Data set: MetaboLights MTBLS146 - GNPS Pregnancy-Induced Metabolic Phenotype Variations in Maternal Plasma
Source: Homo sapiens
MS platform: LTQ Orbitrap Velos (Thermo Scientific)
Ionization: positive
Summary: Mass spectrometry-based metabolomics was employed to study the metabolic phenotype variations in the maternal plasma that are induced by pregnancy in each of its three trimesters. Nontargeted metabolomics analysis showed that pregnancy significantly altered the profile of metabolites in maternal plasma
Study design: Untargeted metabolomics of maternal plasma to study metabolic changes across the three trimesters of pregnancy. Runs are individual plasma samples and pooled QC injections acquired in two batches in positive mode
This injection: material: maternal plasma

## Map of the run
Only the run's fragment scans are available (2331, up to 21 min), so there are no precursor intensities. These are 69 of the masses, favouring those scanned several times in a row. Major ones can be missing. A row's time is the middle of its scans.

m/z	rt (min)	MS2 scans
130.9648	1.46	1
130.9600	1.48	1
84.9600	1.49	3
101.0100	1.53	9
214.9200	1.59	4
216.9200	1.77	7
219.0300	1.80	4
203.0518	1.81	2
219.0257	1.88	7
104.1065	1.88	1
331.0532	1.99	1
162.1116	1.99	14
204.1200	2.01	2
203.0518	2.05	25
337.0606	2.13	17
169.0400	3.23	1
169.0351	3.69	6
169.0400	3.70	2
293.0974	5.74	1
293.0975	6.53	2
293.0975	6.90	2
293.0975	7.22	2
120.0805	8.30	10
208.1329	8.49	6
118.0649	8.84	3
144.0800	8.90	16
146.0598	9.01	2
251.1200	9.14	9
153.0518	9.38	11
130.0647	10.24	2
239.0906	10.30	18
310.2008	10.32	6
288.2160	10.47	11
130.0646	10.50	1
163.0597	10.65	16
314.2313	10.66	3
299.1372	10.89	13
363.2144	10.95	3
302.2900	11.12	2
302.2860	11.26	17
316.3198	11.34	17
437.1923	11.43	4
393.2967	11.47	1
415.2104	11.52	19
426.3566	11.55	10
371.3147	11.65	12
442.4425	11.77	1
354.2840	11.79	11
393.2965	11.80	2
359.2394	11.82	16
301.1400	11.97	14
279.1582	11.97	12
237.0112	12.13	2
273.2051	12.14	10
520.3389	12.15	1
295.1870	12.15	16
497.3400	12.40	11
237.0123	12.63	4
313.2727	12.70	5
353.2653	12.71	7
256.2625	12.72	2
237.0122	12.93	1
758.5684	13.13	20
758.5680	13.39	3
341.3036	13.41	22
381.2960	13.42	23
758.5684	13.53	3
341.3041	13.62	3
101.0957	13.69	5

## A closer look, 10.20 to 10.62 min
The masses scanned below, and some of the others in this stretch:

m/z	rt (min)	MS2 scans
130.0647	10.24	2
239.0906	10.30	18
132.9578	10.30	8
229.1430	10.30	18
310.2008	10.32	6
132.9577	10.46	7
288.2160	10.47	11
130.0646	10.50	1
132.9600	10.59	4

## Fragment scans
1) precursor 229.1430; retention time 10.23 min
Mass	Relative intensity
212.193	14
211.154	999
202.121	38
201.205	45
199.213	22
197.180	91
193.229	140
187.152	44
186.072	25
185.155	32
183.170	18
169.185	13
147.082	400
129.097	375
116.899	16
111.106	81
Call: Tentative composition C12H21O4+. This scan alone may not settle the call. Much of the strong signal is not assigned to this ion.

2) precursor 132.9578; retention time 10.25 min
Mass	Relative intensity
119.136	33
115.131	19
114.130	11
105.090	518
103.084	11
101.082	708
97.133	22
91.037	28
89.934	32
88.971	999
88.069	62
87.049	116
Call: Reads as inorganic or metal-containing ion. This scan alone may not settle the call.

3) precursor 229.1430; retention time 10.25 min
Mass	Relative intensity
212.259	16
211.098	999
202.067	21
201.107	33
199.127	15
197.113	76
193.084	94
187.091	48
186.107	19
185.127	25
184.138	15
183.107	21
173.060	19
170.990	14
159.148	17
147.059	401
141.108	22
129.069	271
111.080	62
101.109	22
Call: The ion is C12H21O4+. This scan alone may not settle the call. Much of the strong signal is not assigned to this ion.

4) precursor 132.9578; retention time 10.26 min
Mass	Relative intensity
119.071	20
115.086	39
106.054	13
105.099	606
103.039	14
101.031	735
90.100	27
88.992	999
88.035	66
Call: Reads as inorganic or metal-containing ion. This scan alone may not settle the call.

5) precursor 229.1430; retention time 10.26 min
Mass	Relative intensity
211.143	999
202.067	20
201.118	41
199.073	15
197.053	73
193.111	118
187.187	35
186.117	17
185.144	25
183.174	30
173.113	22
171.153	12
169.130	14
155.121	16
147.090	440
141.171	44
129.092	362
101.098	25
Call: Tentative composition C12H21O4+. This scan alone may not settle the call. Much of the strong signal is not assigned to this ion.

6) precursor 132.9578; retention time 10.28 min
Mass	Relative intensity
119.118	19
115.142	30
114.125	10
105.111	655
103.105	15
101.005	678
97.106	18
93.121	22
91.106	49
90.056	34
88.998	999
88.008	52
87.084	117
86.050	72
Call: Reads as inorganic or metal-containing ion. This scan alone may not settle the call.

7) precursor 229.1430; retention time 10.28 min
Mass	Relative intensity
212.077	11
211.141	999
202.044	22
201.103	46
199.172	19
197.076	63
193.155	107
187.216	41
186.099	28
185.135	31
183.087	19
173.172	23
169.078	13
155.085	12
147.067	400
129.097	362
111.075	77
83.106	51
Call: Tentative composition C12H21O4+. This scan alone may not settle the call. Much of the strong signal is not assigned to this ion.

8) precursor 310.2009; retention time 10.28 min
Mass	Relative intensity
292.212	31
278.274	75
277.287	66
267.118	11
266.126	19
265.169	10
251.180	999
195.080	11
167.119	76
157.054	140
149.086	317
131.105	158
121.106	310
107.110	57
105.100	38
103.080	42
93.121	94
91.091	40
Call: Tentative composition C15H29NNaO4+. Another ion of the same compound would help confirm this. Much of the strong signal is not assigned to this ion.

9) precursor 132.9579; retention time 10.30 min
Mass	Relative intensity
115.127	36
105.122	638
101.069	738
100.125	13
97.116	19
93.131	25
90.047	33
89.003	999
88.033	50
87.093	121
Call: Reads as inorganic or metal-containing ion. This scan alone may not settle the call.

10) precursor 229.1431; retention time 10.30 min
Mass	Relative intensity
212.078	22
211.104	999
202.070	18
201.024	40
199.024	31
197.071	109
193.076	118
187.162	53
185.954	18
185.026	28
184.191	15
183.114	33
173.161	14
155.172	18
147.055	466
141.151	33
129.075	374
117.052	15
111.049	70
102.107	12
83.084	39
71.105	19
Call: Tentative composition C12H21O4+. This scan alone may not settle the call. Much of the strong signal is not assigned to this ion.

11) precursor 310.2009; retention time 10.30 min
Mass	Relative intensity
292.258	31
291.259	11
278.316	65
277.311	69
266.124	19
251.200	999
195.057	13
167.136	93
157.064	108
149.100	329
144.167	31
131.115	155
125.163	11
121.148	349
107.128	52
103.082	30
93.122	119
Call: Tentative composition C15H29NNaO4+. Another ion of the same compound would help confirm this.

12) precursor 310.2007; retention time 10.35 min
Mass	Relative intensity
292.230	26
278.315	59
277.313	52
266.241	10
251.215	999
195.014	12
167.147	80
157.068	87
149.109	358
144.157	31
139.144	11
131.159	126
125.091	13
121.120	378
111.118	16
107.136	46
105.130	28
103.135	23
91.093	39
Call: Tentative composition C15H29NNaO4+. Another ion of the same compound would help confirm this. Much of the strong signal is not assigned to this ion.

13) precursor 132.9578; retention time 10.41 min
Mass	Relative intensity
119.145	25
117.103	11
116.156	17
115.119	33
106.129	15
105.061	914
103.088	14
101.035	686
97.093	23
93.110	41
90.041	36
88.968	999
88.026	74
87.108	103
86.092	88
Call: Reads as inorganic or metal-containing ion. This scan alone may not settle the call.

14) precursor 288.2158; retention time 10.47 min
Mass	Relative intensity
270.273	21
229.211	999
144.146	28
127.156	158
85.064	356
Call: Tentative composition C15H30NO4+. This scan alone may not settle the call. Much of the strong signal is not assigned to this ion.

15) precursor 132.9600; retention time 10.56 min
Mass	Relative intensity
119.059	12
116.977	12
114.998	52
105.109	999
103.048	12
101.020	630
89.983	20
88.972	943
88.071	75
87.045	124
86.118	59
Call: Reads as inorganic or metal-containing ion. This scan alone may not settle the call.

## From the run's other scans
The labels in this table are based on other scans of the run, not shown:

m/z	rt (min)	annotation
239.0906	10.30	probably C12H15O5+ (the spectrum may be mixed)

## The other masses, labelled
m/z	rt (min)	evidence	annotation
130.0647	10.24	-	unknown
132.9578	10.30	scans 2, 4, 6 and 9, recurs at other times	probably an inorganic or metal-containing ion (perhaps background, or a peak's tail)
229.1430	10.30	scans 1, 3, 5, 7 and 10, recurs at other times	tentatively C12H21O4+ (the spectrum may be mixed) (perhaps background, or a peak's tail)
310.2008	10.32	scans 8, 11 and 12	tentatively C15H29NNaO4+ (the spectrum may be mixed)
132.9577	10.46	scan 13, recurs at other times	probably an inorganic or metal-containing ion (perhaps background, or a peak's tail)
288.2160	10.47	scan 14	tentatively C15H30NO4+ (the spectrum may be mixed)
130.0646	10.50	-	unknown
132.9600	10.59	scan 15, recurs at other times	probably an inorganic or metal-containing ion (perhaps background, or a peak's tail)